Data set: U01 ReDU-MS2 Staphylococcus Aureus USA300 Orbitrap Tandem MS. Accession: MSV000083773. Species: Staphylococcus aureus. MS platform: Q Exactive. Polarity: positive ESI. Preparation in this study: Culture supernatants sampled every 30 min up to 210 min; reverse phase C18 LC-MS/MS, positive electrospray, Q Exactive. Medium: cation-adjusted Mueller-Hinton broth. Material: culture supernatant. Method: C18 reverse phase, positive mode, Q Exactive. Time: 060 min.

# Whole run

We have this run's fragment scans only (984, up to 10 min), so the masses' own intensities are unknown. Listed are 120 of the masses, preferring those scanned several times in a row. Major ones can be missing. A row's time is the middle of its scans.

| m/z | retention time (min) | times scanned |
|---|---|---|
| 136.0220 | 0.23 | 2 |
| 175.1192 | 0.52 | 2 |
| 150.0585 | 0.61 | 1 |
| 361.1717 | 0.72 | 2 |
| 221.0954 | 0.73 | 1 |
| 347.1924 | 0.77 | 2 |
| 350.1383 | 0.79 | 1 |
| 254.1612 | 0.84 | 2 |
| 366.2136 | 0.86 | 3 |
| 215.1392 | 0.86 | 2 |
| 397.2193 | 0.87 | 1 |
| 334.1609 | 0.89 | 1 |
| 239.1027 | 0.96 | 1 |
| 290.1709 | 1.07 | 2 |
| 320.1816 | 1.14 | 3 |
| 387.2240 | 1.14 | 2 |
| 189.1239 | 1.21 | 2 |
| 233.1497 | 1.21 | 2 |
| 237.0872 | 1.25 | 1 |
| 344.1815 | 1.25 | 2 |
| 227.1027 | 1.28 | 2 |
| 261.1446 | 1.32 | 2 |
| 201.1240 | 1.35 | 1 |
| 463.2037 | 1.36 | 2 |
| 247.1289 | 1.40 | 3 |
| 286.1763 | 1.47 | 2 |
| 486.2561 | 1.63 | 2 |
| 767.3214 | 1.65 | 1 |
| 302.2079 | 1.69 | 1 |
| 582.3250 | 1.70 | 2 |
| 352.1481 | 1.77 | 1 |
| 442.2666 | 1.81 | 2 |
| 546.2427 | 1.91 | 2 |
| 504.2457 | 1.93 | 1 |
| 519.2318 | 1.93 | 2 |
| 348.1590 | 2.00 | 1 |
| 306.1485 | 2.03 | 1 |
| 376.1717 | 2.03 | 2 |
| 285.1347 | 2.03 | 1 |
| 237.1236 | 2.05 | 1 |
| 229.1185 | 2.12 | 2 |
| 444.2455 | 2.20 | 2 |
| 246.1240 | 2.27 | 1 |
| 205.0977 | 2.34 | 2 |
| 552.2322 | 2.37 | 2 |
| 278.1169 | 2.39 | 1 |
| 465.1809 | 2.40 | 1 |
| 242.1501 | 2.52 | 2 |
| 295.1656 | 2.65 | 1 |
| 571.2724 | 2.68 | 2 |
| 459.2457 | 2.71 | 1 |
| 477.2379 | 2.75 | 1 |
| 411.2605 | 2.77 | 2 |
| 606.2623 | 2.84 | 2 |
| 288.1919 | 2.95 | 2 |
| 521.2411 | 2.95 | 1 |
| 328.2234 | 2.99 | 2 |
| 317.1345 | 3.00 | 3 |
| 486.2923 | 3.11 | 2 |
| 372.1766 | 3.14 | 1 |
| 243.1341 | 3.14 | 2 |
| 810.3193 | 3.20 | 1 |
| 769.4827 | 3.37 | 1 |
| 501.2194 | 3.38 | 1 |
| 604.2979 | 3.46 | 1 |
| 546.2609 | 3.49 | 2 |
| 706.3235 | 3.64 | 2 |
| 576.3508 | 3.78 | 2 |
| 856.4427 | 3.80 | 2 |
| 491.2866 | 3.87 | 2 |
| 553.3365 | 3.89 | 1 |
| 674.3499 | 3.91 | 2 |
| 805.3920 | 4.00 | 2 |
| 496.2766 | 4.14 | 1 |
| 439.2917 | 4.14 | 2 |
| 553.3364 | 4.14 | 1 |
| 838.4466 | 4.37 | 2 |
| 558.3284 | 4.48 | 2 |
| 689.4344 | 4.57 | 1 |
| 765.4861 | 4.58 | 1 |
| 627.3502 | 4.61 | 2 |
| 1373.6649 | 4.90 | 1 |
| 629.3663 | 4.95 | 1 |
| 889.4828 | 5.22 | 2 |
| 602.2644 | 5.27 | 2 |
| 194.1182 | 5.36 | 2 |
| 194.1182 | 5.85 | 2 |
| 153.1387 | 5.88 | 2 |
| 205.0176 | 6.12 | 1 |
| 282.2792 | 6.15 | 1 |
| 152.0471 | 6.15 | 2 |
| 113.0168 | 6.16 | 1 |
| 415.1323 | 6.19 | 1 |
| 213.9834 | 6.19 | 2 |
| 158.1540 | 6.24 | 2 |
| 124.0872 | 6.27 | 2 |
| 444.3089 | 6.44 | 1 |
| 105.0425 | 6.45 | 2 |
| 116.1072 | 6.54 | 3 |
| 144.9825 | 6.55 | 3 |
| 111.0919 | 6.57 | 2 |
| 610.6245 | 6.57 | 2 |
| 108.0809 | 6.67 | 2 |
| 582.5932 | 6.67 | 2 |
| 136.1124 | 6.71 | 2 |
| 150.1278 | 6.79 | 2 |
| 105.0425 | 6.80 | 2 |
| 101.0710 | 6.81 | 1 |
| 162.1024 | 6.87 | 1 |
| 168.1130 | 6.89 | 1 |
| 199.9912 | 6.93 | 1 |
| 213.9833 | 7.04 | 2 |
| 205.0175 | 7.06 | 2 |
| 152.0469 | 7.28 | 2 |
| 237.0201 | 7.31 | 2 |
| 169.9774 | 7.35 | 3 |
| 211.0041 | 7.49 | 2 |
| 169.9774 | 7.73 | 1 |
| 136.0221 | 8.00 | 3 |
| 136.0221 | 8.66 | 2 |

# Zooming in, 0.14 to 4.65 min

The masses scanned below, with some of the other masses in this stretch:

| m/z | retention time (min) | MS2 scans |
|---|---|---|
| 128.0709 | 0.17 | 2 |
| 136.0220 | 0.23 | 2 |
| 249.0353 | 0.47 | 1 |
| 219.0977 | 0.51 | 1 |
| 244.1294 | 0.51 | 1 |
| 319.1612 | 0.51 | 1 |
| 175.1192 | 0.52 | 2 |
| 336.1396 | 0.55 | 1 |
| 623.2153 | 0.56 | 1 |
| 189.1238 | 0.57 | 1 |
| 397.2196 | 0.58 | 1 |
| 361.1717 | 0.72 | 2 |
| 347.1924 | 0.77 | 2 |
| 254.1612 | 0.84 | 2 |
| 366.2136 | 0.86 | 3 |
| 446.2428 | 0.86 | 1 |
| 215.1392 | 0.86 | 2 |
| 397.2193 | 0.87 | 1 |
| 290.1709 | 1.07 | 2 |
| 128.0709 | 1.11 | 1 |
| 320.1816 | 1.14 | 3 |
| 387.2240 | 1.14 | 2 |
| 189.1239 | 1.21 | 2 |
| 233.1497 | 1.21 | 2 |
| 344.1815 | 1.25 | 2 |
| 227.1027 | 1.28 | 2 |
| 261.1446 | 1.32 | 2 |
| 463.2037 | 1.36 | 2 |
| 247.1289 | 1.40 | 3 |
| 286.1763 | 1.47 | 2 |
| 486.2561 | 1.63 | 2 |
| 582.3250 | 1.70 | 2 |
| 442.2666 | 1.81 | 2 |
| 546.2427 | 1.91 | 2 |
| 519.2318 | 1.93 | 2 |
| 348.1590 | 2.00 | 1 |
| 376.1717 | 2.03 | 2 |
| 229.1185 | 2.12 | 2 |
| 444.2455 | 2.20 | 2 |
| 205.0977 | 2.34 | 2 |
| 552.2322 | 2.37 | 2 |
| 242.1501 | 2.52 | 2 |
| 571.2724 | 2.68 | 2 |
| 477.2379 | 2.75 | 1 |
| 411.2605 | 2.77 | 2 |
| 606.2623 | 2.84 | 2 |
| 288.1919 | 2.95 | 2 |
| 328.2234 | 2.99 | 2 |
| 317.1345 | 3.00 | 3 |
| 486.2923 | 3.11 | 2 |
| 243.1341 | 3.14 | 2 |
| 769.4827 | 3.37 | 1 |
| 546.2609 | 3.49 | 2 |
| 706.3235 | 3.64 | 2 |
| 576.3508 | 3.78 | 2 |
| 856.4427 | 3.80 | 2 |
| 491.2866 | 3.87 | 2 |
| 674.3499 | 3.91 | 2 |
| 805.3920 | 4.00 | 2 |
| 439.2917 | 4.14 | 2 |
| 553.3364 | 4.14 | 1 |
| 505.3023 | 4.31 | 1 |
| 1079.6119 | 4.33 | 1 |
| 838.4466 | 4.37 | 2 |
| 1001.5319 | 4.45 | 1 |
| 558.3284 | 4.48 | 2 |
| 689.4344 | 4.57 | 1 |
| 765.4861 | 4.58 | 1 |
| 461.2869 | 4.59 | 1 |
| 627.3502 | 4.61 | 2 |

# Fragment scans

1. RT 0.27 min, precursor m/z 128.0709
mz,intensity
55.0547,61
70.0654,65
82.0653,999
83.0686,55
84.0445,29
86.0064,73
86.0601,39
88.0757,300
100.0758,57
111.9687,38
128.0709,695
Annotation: Ion C6H10NO2+, likely [M+H]+ of C6H9NO2; structure open. Likely class: Carboxylic acids and derivatives.
Peak formulas, by exact mass:
  128.0709 C6H10NO2+ (precursor)
  100.0758 C5H10NO+
  82.0653 C5H8N+
  70.0654 C4H8N+
  55.0547 C4H7+
Possible structures for C6H9NO2 [M+H]+ (probability):
  7% 2,3,4,5-tetrahydropyridine-2-carboxylic acid, O=C(O)C1CCCC=N1
  6% 4-methyl-2,3-dihydro-1H-pyrrole-2-carboxylic acid, CC1=CNC(C(=O)O)C1
  87% not listed

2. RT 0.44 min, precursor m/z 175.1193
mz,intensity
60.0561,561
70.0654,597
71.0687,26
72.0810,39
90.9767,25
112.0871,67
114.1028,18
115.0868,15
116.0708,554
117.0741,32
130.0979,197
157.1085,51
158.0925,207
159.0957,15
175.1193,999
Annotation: Neutral formula C6H14N4O2 ([M+H]+); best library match Arginine, SMILES N=C(N)NCCCC(N)C(=O)O. Compound class: Organic acids and derivatives / Carboxylic acids and derivatives.
Peak formulas, by exact mass:
  175.1193 C6H15N4O2+ (precursor)
  158.0925 C6H12N3O2+
  157.1085 C6H13N4O+
  130.0979 C5H12N3O+
  116.0708 C5H10NO2+
  115.0868 C5H11N2O+
  114.1028 C5H12N3+
  112.0871 C5H10N3+
  72.0810 C4H10N+
  70.0654 C4H8N+

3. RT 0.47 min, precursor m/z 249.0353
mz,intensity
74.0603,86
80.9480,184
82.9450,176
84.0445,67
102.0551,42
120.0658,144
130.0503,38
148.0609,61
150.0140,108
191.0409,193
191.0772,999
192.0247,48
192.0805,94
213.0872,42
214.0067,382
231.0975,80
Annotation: Unassigned.

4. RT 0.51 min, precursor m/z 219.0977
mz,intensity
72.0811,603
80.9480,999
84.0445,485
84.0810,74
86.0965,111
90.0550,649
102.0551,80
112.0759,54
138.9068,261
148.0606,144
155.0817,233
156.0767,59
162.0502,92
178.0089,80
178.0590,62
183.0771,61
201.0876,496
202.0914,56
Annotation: Ion C8H15N2O5+, likely [M+H]+ of C8H14N2O5; structure open. Likely class: Carboxylic acids and derivatives.
Peak formulas, by exact mass:
  201.0876 C8H13N2O4+
  183.0771 C8H11N2O3+
  155.0817 C7H11N2O2+
  148.0606 C5H10NO4+
  112.0759 C6H10NO+
  102.0551 C4H8NO2+
  90.0550 C3H8NO2+
  86.0965 C5H12N+
  84.0810 C5H10N+
  84.0445 C4H6NO+
  72.0811 C4H10N+
Possible structures for C8H14N2O5 [M+H]+ (probability):
  43% r-glutamyl alanine, CC(NC(=O)C(N)CCC(=O)O)C(=O)O
  8% Alanine glutamate, CC(N)C(=O)NC(CCC(=O)O)C(=O)O
  49% not listed

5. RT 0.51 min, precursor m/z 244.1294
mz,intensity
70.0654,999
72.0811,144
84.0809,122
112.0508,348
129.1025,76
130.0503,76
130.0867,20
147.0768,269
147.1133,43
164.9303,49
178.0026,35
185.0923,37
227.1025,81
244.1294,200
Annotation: [M+H]+ of C10H17N3O4; probably Pro-Gln, NC(=O)CCC(NC(=O)C1CCCN1)C(=O)O or a near isomer. Likely class: Carboxylic acids and derivatives.
Peak formulas, by exact mass:
  244.1294 C10H18N3O4+ (precursor)
  227.1025 C10H15N2O4+
  147.1133 C6H15N2O2+
  147.0768 C5H11N2O3+
  130.0503 C5H8NO3+
  129.1025 C6H13N2O+
  112.0508 C4H6N3O+
  84.0809 C5H10N+
  72.0811 C4H10N+
  70.0654 C4H8N+

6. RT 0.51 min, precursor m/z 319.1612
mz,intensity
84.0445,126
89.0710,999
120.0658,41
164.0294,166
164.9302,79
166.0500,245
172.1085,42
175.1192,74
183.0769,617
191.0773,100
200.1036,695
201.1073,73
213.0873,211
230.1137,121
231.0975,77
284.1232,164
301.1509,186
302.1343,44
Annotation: [M+H]+ of C12H22N4O6; a weak lead is Ala-Gln-Thr, CC(N)C(=O)NC(CCC(N)=O)C(=O)NC(C(=O)O)C(C)O or something close to it. Likely class: Polypeptides.
Peak formulas, by exact mass:
  302.1343 C12H20N3O6+
  301.1509 C12H21N4O5+
  231.0975 C9H15N2O5+
  230.1137 C9H16N3O4+
  213.0873 C9H13N2O4+
  200.1036 C8H14N3O3+
  191.0773 C5H11N4O4+
  183.0769 C8H11N2O3+
  175.1192 C6H15N4O2+
  172.1085 C7H14N3O2+
  166.0500 C8H8NO3+
  120.0658 C4H10NO3+
  89.0710 C3H9N2O+
  84.0445 C4H6NO+
Possible structures for C12H22N4O6 [M+H]+ (probability):
  22% Ala-Gln-Thr, CC(N)C(=O)NC(CCC(N)=O)C(=O)NC(C(=O)O)C(C)O
  78% not listed

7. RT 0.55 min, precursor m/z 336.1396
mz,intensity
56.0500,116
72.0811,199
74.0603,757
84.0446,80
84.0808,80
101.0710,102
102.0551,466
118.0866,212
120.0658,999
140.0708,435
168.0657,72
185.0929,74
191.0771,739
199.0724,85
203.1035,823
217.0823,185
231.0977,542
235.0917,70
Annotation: [M+H]+ of C12H21N3O8; a weak lead is Ser-Thr-Glu, CC(O)C(NC(=O)C(N)CO)C(=O)NC(CCC(=O)O)C(=O)O or something close to it. Likely class: Polypeptides.
Peak formulas, by exact mass:
  231.0977 C9H15N2O5+
  217.0823 C8H13N2O5+
  203.1035 C8H15N2O4+
  199.0724 C8H11N2O4+
  185.0929 C8H13N2O3+
  168.0657 C8H10NO3+
  140.0708 C7H10NO2+
  120.0658 C4H10NO3+
  118.0866 C5H12NO2+
  102.0551 C4H8NO2+
  101.0710 C4H9N2O+
  84.0808 C5H10N+
  84.0446 C4H6NO+
  74.0603 C3H8NO+
  72.0811 C4H10N+
  56.0500 C3H6N+

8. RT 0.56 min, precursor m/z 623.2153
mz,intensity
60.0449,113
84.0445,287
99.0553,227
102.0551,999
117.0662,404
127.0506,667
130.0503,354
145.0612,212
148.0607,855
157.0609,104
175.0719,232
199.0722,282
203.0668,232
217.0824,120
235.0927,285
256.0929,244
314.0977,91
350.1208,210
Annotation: By mass alone: 157.0609 C6H9N2O3+, 148.0607 C5H10NO4+, 145.0612 C5H9N2O3+, 130.0503 C5H8NO3+, 127.0506 C5H7N2O2+, 117.0662 C4H9N2O2+, 102.0551 C4H8NO2+, 99.0553 C4H7N2O+, 84.0445 C4H6NO+, 60.0449 C2H6NO+. Possible markers: 84.0445 (glutamate or glutamine fragment).

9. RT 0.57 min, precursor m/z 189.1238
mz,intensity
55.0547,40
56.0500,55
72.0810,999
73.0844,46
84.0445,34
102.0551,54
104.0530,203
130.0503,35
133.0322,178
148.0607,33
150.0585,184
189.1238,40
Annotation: Ion C8H17N2O3+, likely [M+H]+ of C8H16N2O3; structure open.
Peak formulas, by exact mass:
  189.1238 C8H17N2O3+ (precursor)
  102.0551 C4H8NO2+
  72.0810 C4H10N+
  56.0500 C3H6N+
Possible structures for C8H16N2O3 [M+H]+ (probability):
  7% Val-L-Ala, CC(NC(=O)C(N)C(C)C)C(=O)O
  4% 2-[[(2R)-2-aminopentanoyl]amino]propanoic acid, CCCC(N)C(=O)NC(C)C(=O)O
  89% not listed

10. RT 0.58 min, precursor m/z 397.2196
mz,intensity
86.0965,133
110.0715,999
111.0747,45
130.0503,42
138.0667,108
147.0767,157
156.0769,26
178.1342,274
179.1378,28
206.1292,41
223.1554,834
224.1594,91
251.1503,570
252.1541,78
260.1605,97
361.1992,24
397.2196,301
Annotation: [M+H]+ of C17H28N6O5; a weak lead is CC(C)CC(NC(=O)C(N)Cc1cnc[nH]1)C(=O)NC(CCC(N)=O)C(=O)O or something close to it. Likely class: Polypeptides.
Peak formulas, by exact mass:
  397.2196 C17H29N6O5+ (precursor)
  260.1605 C11H22N3O4+
  251.1503 C12H19N4O2+
  223.1554 C11H19N4O+
  206.1292 C11H16N3O+
  178.1342 C10H16N3+
  147.0767 C5H11N2O3+
  138.0667 C6H8N3O+
  130.0503 C5H8NO3+
  110.0715 C5H8N3+
  86.0965 C5H12N+
Possible structures for C17H28N6O5 [M+H]+ (probability):
  10% CC(C)CC(NC(=O)C(N)Cc1cnc[nH]1)C(=O)NC(CCC(N)=O)C(=O)O
  4% CCC(C)C(NC(=O)C(N)Cc1cnc[nH]1)C(=O)NC(CCC(N)=O)C(=O)O
  86% not listed

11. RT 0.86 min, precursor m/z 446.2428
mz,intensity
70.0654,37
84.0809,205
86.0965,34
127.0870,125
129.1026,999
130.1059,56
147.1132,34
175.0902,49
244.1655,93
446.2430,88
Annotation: Ion C19H36N5O5S+, likely [M+H]+ of C19H35N5O5S; structure open.
Peak formulas, by exact mass:
  446.2430 C19H36N5O5S+ (precursor)
  244.1655 C11H22N3O3+
  175.0902 C7H15N2OS+
  129.1026 C6H13N2O+
  127.0870 C6H11N2O+
  84.0809 C5H10N+
Possible structures for C19H35N5O5S [M+H]+ (probability):
  19% CSCCC(NC(=O)C(C)N)C(=O)NC(CCCCN)C(=O)N1CCCC1C(=O)O (in silico)
  81% not listed

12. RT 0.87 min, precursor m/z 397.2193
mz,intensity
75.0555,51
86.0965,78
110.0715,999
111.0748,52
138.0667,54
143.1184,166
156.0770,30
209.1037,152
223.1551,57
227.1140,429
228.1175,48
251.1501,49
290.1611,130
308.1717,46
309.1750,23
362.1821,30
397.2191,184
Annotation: Ion C17H29N6O5+, likely [M+H]+ of C17H28N6O5; structure open. Likely class: Polypeptides.
Peak formulas, by exact mass:
  397.2191 C17H29N6O5+ (precursor)
  308.1717 C14H22N5O3+
  290.1611 C14H20N5O2+
  251.1501 C12H19N4O2+
  227.1140 C9H15N4O3+
  209.1037 C9H13N4O2+
  143.1184 C7H15N2O+
  138.0667 C6H8N3O+
  110.0715 C5H8N3+
  86.0965 C5H12N+
  75.0555 C2H7N2O+
Possible structures for C17H28N6O5 [M+H]+ (probability):
  12% CC(C)CC(NC(=O)CN)C(=O)NC(Cc1cnc[nH]1)C(=O)NC(C)C(=O)O (in silico)
  10% CCC(C)C(NC(=O)CN)C(=O)NC(Cc1cnc[nH]1)C(=O)NC(C)C(=O)O (in silico)
  78% not listed

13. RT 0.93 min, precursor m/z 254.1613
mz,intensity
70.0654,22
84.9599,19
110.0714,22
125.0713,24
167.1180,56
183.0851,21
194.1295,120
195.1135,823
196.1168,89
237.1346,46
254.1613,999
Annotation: Composition C11H20N5O2+; not identified further. Likely class: Carboxylic acids and derivatives.
Peak formulas, by exact mass:
  254.1613 C11H20N5O2+ (precursor)
  237.1346 C11H17N4O2+
  195.1135 C10H15N2O2+
  194.1295 C10H16N3O+
  167.1180 C9H15N2O+

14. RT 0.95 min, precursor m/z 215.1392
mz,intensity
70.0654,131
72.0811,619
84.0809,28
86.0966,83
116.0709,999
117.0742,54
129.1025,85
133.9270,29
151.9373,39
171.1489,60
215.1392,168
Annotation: Neutral formula C10H18N2O3 ([M+H]+); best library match Valylproline, SMILES C1CCC(C(=O)O)N1C(=O)C(N)C(C)C.
Peak formulas, by exact mass:
  215.1392 C10H19N2O3+ (precursor)
  129.1025 C6H13N2O+
  116.0709 C5H10NO2+
  86.0966 C5H12N+
  84.0809 C5H10N+
  72.0811 C4H10N+ valine immonium
  70.0654 C4H8N+ pyrrolinium (proline/pyrrolidine immonium)

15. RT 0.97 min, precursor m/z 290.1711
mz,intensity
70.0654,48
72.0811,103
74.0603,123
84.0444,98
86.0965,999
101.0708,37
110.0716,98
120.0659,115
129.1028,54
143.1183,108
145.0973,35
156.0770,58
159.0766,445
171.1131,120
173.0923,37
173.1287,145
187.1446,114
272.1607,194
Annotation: Ion C12H24N3O5+, likely [M+H]+ of C12H23N3O5; structure open.
Peak formulas, by exact mass:
  272.1607 C12H22N3O4+
  187.1446 C9H19N2O2+
  173.1287 C8H17N2O2+
  171.1131 C8H15N2O2+
  159.0766 C6H11N2O3+
  156.0770 C6H10N3O2+
  143.1183 C7H15N2O+
  129.1028 C6H13N2O+
  120.0659 C4H10NO3+
  110.0716 C5H8N3+
  86.0965 C5H12N+
  84.0444 C4H6NO+
  74.0603 C3H8NO+
  72.0811 C4H10N+
  70.0654 C4H8N+

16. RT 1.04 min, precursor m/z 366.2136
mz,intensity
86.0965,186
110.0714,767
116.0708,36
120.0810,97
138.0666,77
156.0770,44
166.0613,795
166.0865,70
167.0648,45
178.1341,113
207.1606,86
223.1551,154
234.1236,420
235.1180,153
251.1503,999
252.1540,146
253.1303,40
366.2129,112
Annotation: Ion C17H28N5O4+, likely [M+H]+ of C17H27N5O4; structure open.
Peak formulas, by exact mass:
  366.2129 C17H28N5O4+ (precursor)
  251.1503 C12H19N4O2+
  234.1236 C12H16N3O2+
  223.1551 C11H19N4O+
  207.1606 C11H19N4+
  178.1341 C10H16N3+
  166.0865 C9H12NO2+
  166.0613 C7H8N3O2+
  156.0770 C6H10N3O2+
  138.0666 C6H8N3O+
  120.0810 C8H10N+
  110.0714 C5H8N3+
  86.0965 C5H12N+
Possible structures for C17H27N5O4 [M+H]+ (probability):
  47% CC(C)CC(N)C(=O)NC(Cc1cnc[nH]1)C(=O)N1CCCC1C(=O)O
  11% CCC(C)C(N)C(=O)NC(Cc1cnc[nH]1)C(=O)N1CCCC1C(=O)O
  42% not listed

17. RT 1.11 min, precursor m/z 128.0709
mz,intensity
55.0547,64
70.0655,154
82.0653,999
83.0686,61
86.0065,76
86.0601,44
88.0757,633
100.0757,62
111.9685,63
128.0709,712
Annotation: Ion C6H10NO2+, likely [M+H]+ of C6H9NO2; structure open. Likely class: Carboxylic acids and derivatives.
Peak formulas, by exact mass:
  128.0709 C6H10NO2+ (precursor)
  100.0757 C5H10NO+
  86.0601 C4H8NO+
  82.0653 C5H8N+
  70.0655 C4H8N+
  55.0547 C4H7+
Possible structures for C6H9NO2 [M+H]+ (probability):
  11% 2,3,4,5-tetrahydropyridine-2-carboxylic acid, O=C(O)C1CCCC=N1
  6% 4-methyl-2,3-dihydro-1H-pyrrole-2-carboxylic acid, CC1=CNC(C(=O)O)C1
  83% not listed

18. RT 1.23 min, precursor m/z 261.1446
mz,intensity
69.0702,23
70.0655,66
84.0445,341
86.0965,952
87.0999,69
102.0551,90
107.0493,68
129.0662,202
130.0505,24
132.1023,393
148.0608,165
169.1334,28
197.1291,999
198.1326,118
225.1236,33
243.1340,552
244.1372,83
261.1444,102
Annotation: Ion C11H21N2O5+, likely [M+H]+ of C11H20N2O5; structure open. Likely class: Carboxylic acids and derivatives.
Peak formulas, by exact mass:
  261.1444 C11H21N2O5+ (precursor)
  243.1340 C11H19N2O4+
  197.1291 C10H17N2O2+
  148.0608 C5H10NO4+
  132.1023 C6H14NO2+
  129.0662 C5H9N2O2+
  107.0493 C7H7O+
  102.0551 C4H8NO2+
  86.0965 C5H12N+
  84.0445 C4H6NO+
  70.0655 C4H8N+
Possible structures for C11H20N2O5 [M+H]+ (probability):
  43% glutamylisoleucine, CCC(C)C(NC(=O)C(N)CCC(=O)O)C(=O)O
  3% Glu-Leu, CC(C)CC(NC(=O)C(N)CCC(=O)O)C(=O)O
  3% gamma-Glu-Ile, CCC(C)C(NC(=O)CCC(N)C(=O)O)C(=O)O
  51% not listed

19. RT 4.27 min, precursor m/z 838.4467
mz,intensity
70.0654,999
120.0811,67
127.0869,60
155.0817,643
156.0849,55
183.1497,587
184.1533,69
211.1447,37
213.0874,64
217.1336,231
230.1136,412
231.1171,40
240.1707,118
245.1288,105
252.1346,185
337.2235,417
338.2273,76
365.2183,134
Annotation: [M+H]+ of C41H59N9O10; a weak lead is CCC(C)C(NC(=O)C1CCCN1C(=O)CNC(=O)C1CCCN1C(=O)C(Cc1ccccc1)NC(=O)C1CCCN1)C(=O)N1CCCC1C(=O)NC(CC(N)=O)C(=O)O or something close to it.
Peak formulas, by exact mass:
  252.1346 C12H18N3O3+
  245.1288 C14H17N2O2+
  240.1707 C12H22N3O2+
  230.1136 C9H16N3O4+
  217.1336 C13H17N2O+
  213.0874 C9H13N2O4+
  183.1497 C10H19N2O+
  155.0817 C7H11N2O2+
  127.0869 C6H11N2O+
  120.0811 C8H10N+
  70.0654 C4H8N+
Possible structures for C41H59N9O10 [M+H]+ (probability):
  42% CCC(C)C(NC(=O)C1CCCN1C(=O)CNC(=O)C1CCCN1C(=O)C(Cc1ccccc1)NC(=O)C1CCCN1)C(=O)N1CCCC1C(=O)NC(CC(N)=O)C(=O)O
  3% CC(C)CC(NC(=O)C1CCCN1C(=O)CNC(=O)C1CCCN1C(=O)C(Cc1ccccc1)NC(=O)C1CCCN1)C(=O)N1CCCC1C(=O)NC(CC(N)=O)C(=O)O (in silico)
  55% not listed

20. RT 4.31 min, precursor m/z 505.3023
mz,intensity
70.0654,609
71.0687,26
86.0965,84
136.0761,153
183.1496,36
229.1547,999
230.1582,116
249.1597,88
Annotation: [M+H]+ of C26H40N4O6; a weak lead is CCC(C)C(NC(=O)C1CCCN1C(=O)C(NC(=O)C(N)Cc1ccc(O)cc1)C(C)CC)C(=O)O or something close to it.
Peak formulas, by exact mass:
  249.1597 C14H21N2O2+
  229.1547 C11H21N2O3+
  136.0761 C8H10NO+
  86.0965 C5H12N+
  70.0654 C4H8N+

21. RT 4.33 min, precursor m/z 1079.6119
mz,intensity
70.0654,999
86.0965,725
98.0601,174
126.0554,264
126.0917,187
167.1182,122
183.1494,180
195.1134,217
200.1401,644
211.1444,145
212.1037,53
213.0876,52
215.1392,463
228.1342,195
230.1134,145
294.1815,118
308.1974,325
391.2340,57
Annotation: [M+H]+ of C49H82N12O15; a weak lead is CCC(C)C(NC(=O)C(N)CC(N)=O)C(=O)N1CCCC1C(=O)N1CCCC1C(=O)NC(CC(C)C)C(=O)NC(C(=O)NC(CCC(N)=O)C(=O)NC(C(=O)N1CCCC1C(=O)NC(C(=O)O)C(C)C)C(C)O)C(C)O or something close to it.
Peak formulas, by exact mass:
  308.1974 C16H26N3O3+
  294.1815 C15H24N3O3+
  230.1134 C9H16N3O4+
  228.1342 C10H18N3O3+
  215.1392 C10H19N2O3+
  213.0876 C9H13N2O4+
  212.1037 C9H14N3O3+
  211.1444 C11H19N2O2+
  200.1401 C9H18N3O2+
  195.1134 C10H15N2O2+
  183.1494 C10H19N2O+
  167.1182 C9H15N2O+
  126.0917 C7H12NO+
  126.0554 C6H8NO2+
  98.0601 C5H8NO+
  86.0965 C5H12N+
  70.0654 C4H8N+
Possible structures for C49H82N12O15 [M+H]+ (probability):
  25% CCC(C)C(NC(=O)C(N)CC(N)=O)C(=O)N1CCCC1C(=O)N1CCCC1C(=O)NC(CC(C)C)C(=O)NC(C(=O)NC(CCC(N)=O)C(=O)NC(C(=O)N1CCCC1C(=O)NC(C(=O)O)C(C)C)C(C)O)C(C)O
  75% not listed

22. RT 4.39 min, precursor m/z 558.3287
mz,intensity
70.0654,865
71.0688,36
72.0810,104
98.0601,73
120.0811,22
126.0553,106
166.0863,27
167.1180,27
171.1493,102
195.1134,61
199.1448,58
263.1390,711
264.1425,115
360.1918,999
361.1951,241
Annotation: [M+H]+ of C29H43N5O6; probably CC(C)C(N)C(=O)NC(C(=O)N1CCCC1C(=O)N1CCCC1C(=O)NC(Cc1ccccc1)C(=O)O)C(C)C or a near isomer.
Peak formulas, by exact mass:
  360.1918 C19H26N3O4+
  263.1390 C14H19N2O3+
  199.1448 C10H19N2O2+
  195.1134 C10H15N2O2+
  171.1493 C9H19N2O+
  126.0553 C6H8NO2+
  98.0601 C5H8NO+
  72.0810 C4H10N+
  70.0654 C4H8N+

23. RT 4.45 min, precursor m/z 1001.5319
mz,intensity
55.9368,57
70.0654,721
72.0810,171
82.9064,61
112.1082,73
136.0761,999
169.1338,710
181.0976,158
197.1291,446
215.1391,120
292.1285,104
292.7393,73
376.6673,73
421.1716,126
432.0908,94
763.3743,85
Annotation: [M+H]+ of C47H72N10O14; probably CC(C)CC(NC(=O)C(NC(=O)C1CCCN1C(=O)C(CCC(=O)O)NC(=O)C(CCC(N)=O)NC(=O)C(N)Cc1ccc(O)cc1)C(C)C)C(=O)NCC(=O)N1CCCC1C(=O)NC(C(=O)O)C(C)C or a near isomer.
Peak formulas, by exact mass:
  763.3743 C33H51N10O11+
  292.1285 C12H16N6O3+•
  215.1391 C10H19N2O3+
  197.1291 C10H17N2O2+
  181.0976 C9H13N2O2+
  169.1338 C9H17N2O+
  136.0761 C8H10NO+
  72.0810 C4H10N+
  70.0654 C4H8N+

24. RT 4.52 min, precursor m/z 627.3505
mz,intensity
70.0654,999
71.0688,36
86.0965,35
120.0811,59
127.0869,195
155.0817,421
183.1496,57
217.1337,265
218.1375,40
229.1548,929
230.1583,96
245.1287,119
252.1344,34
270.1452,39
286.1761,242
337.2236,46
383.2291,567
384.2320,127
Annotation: [M+H]+ of C32H46N6O7; probably Isoleucine, L-prolyl-phenylalanyl-prolylglycyl-prolyl-, CCC(C)C(NC(=O)C1CCCN1C(=O)CNC(=O)C1CCCN1C(=O)C(Cc1ccccc1)NC(=O)C1CCCN1)C(=O)O or a near isomer. Likely class: Polypeptides.
Peak formulas, by exact mass:
  383.2291 C18H31N4O5+
  286.1761 C13H24N3O4+
  245.1287 C14H17N2O2+
  229.1548 C11H21N2O3+
  217.1337 C13H17N2O+
  183.1496 C10H19N2O+
  155.0817 C7H11N2O2+
  127.0869 C6H11N2O+
  120.0811 C8H10N+
  70.0654 C4H8N+

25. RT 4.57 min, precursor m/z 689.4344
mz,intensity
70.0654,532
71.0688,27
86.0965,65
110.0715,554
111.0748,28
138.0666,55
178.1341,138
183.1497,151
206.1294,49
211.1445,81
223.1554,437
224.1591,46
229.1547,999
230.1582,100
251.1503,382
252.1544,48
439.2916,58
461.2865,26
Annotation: [M+H]+ of C34H56N8O7; a weak lead is CC(C)CC(NC(=O)C1CCCN1C(=O)C(CC(C)C)NC(=O)C1CCCN1C(=O)C(CC(C)C)NC(=O)C(N)Cc1cnc[nH]1)C(=O)O or something close to it.
Peak formulas, by exact mass:
  439.2916 C22H39N4O5+
  229.1547 C11H21N2O3+
  223.1554 C11H19N4O+
  211.1445 C11H19N2O2+
  206.1294 C11H16N3O+
  183.1497 C10H19N2O+
  178.1341 C10H16N3+
  138.0666 C6H8N3O+
  110.0715 C5H8N3+
  86.0965 C5H12N+
  70.0654 C4H8N+
Possible structures for C34H56N8O7 [M+H]+ (probability):
  31% CC(C)CC(NC(=O)C1CCCN1C(=O)C(CC(C)C)NC(=O)C1CCCN1C(=O)C(CC(C)C)NC(=O)C(N)Cc1cnc[nH]1)C(=O)O
  4% CC(C)CC(N)C(=O)NC(Cc1cnc[nH]1)C(=O)NC(CC(C)C)C(=O)N1CCCC1C(=O)NC(CC(C)C)C(=O)N1CCCC1C(=O)O
  65% not listed

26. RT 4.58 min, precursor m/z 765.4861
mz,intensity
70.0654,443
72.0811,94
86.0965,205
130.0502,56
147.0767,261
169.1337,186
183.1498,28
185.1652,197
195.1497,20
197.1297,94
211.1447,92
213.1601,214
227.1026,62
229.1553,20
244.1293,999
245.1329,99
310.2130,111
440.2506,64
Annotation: Ion C37H65N8O9+, likely [M+H]+ of C37H64N8O9; structure open.
Peak formulas, by exact mass:
  440.2506 C20H34N5O6+
  310.2130 C16H28N3O3+
  244.1293 C10H18N3O4+
  227.1026 C10H15N2O4+
  213.1601 C11H21N2O2+
  211.1447 C11H19N2O2+
  197.1297 C10H17N2O2+
  185.1652 C10H21N2O+
  169.1337 C9H17N2O+
  147.0767 C5H11N2O3+
  130.0502 C5H8NO3+
  86.0965 C5H12N+
  72.0811 C4H10N+
  70.0654 C4H8N+

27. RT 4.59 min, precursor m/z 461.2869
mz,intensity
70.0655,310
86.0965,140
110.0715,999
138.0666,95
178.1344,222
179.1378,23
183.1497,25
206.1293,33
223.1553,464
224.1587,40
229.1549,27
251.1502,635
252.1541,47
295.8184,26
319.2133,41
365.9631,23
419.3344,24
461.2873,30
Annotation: By mass alone: 138.0666 C6H8N3O+, 110.0715 C5H8N3+, 86.0965 C5H12N+, 70.0655 C4H8N+. Possible markers: 110.0715 (histidine immonium), 70.0655 (proline immonium).

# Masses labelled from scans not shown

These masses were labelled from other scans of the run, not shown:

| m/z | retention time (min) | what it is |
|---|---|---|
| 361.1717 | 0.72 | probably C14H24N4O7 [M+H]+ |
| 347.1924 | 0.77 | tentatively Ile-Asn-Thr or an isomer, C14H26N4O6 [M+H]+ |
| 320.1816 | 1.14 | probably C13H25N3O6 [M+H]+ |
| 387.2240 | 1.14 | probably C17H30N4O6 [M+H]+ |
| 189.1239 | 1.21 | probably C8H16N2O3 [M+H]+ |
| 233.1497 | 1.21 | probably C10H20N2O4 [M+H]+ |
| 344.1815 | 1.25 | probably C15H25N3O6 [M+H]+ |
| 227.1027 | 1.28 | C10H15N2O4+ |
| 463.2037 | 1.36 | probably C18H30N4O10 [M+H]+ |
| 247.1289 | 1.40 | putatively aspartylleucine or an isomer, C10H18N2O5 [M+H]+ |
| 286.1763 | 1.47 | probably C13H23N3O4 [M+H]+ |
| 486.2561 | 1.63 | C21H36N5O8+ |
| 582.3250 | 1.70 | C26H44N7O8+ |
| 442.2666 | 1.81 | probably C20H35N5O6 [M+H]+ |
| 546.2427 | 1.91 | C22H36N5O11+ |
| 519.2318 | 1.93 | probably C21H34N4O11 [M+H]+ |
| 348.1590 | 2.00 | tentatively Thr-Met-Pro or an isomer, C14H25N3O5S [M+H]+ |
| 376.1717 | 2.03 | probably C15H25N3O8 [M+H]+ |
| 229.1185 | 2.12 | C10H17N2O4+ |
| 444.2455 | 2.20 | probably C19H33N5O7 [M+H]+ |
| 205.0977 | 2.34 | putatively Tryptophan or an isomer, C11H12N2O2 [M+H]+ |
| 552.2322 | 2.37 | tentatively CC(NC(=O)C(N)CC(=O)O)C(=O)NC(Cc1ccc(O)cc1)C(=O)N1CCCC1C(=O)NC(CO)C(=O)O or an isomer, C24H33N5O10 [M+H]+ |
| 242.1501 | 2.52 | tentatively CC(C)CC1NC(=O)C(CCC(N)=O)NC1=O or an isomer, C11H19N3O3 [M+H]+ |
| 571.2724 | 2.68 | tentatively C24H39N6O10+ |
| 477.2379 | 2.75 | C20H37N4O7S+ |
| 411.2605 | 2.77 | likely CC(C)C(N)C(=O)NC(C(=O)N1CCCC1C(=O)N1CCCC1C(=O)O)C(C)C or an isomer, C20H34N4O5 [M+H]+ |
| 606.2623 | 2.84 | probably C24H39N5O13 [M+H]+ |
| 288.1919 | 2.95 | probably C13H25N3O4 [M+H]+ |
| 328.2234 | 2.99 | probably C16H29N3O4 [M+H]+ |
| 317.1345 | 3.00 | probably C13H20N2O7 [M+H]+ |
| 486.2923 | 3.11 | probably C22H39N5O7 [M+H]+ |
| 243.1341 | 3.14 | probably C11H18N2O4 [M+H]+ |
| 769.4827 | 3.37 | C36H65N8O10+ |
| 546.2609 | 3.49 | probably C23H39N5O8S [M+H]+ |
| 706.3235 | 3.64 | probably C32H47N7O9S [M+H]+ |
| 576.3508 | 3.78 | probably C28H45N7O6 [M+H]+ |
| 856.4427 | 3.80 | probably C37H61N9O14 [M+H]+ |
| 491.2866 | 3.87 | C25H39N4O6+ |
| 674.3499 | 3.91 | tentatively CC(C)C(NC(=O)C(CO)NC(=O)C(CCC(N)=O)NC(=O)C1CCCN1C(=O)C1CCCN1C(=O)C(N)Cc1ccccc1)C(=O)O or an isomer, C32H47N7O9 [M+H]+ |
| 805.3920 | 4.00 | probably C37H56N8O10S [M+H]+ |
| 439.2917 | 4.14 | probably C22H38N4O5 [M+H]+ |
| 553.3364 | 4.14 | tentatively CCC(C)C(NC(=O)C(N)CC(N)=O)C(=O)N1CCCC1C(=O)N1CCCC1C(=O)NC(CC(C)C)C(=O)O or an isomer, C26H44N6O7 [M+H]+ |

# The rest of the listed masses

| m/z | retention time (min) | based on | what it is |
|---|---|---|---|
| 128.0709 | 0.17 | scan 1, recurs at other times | probably C6H9NO2 [M+H]+ (perhaps background, or a peak's tail) |
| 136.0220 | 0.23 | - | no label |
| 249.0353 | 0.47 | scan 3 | no label |
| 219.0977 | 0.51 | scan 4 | probably C8H14N2O5 [M+H]+ |
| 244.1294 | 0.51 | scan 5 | likely Pro-Gln or an isomer, C10H17N3O4 [M+H]+ |
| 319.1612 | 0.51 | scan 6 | tentatively Ala-Gln-Thr or an isomer, C12H22N4O6 [M+H]+ |
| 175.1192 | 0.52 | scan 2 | putatively Arginine, C6H14N4O2 [M+H]+ |
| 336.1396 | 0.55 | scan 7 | tentatively Ser-Thr-Glu or an isomer, C12H21N3O8 [M+H]+ |
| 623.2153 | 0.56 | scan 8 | no label |
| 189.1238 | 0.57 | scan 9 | probably C8H16N2O3 [M+H]+ |
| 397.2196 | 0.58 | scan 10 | tentatively CC(C)CC(NC(=O)C(N)Cc1cnc[nH]1)C(=O)NC(CCC(N)=O)C(=O)O or an isomer, C17H28N6O5 [M+H]+ |
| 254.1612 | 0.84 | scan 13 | C11H20N5O2+ |
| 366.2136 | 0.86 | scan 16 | probably C17H27N5O4 [M+H]+ |
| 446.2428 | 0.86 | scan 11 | probably C19H35N5O5S [M+H]+ |
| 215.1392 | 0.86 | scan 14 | putatively Valylproline, C10H18N2O3 [M+H]+ |
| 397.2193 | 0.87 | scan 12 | probably C17H28N6O5 [M+H]+ |
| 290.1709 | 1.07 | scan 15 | probably C12H23N3O5 [M+H]+ |
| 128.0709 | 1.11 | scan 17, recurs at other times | probably C6H9NO2 [M+H]+ (perhaps background, or a peak's tail) |
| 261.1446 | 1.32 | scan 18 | probably C11H20N2O5 [M+H]+ |
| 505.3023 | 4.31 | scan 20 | tentatively CCC(C)C(NC(=O)C1CCCN1C(=O)C(NC(=O)C(N)Cc1ccc(O)cc1)C(C)CC)C(=O)O or an isomer, C26H40N4O6 [M+H]+ |
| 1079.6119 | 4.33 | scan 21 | tentatively CCC(C)C(NC(=O)C(N)CC(N)=O)C(=O)N1CCCC1C(=O)N1CCCC1C(=O)NC(CC(C)C)C(=O)NC(C(=O)NC(CCC(N)=O)C(=O)NC(C(=O)N1CCCC1C(=O)NC(C(=O)O)C(C)C)C(C)O)C(C)O or an isomer, C49H82N12O15 [M+H]+ |
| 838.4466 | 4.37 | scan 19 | tentatively CCC(C)C(NC(=O)C1CCCN1C(=O)CNC(=O)C1CCCN1C(=O)C(Cc1ccccc1)NC(=O)C1CCCN1)C(=O)N1CCCC1C(=O)NC(CC(N)=O)C(=O)O or an isomer, C41H59N9O10 [M+H]+ |
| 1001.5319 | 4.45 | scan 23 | likely CC(C)CC(NC(=O)C(NC(=O)C1CCCN1C(=O)C(CCC(=O)O)NC(=O)C(CCC(N)=O)NC(=O)C(N)Cc1ccc(O)cc1)C(C)C)C(=O)NCC(=O)N1CCCC1C(=O)NC(C(=O)O)C(C)C or an isomer, C47H72N10O14 [M+H]+ |
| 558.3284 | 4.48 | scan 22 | likely CC(C)C(N)C(=O)NC(C(=O)N1CCCC1C(=O)N1CCCC1C(=O)NC(Cc1ccccc1)C(=O)O)C(C)C or an isomer, C29H43N5O6 [M+H]+ |
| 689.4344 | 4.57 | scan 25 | tentatively CC(C)CC(NC(=O)C1CCCN1C(=O)C(CC(C)C)NC(=O)C1CCCN1C(=O)C(CC(C)C)NC(=O)C(N)Cc1cnc[nH]1)C(=O)O or an isomer, C34H56N8O7 [M+H]+ |
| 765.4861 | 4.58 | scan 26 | probably C37H64N8O9 [M+H]+ |
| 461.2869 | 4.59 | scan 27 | no label |
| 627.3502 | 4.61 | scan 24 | likely Isoleucine, L-prolyl-phenylalanyl-prolylglycyl-prolyl- or an isomer, C32H46N6O7 [M+H]+ |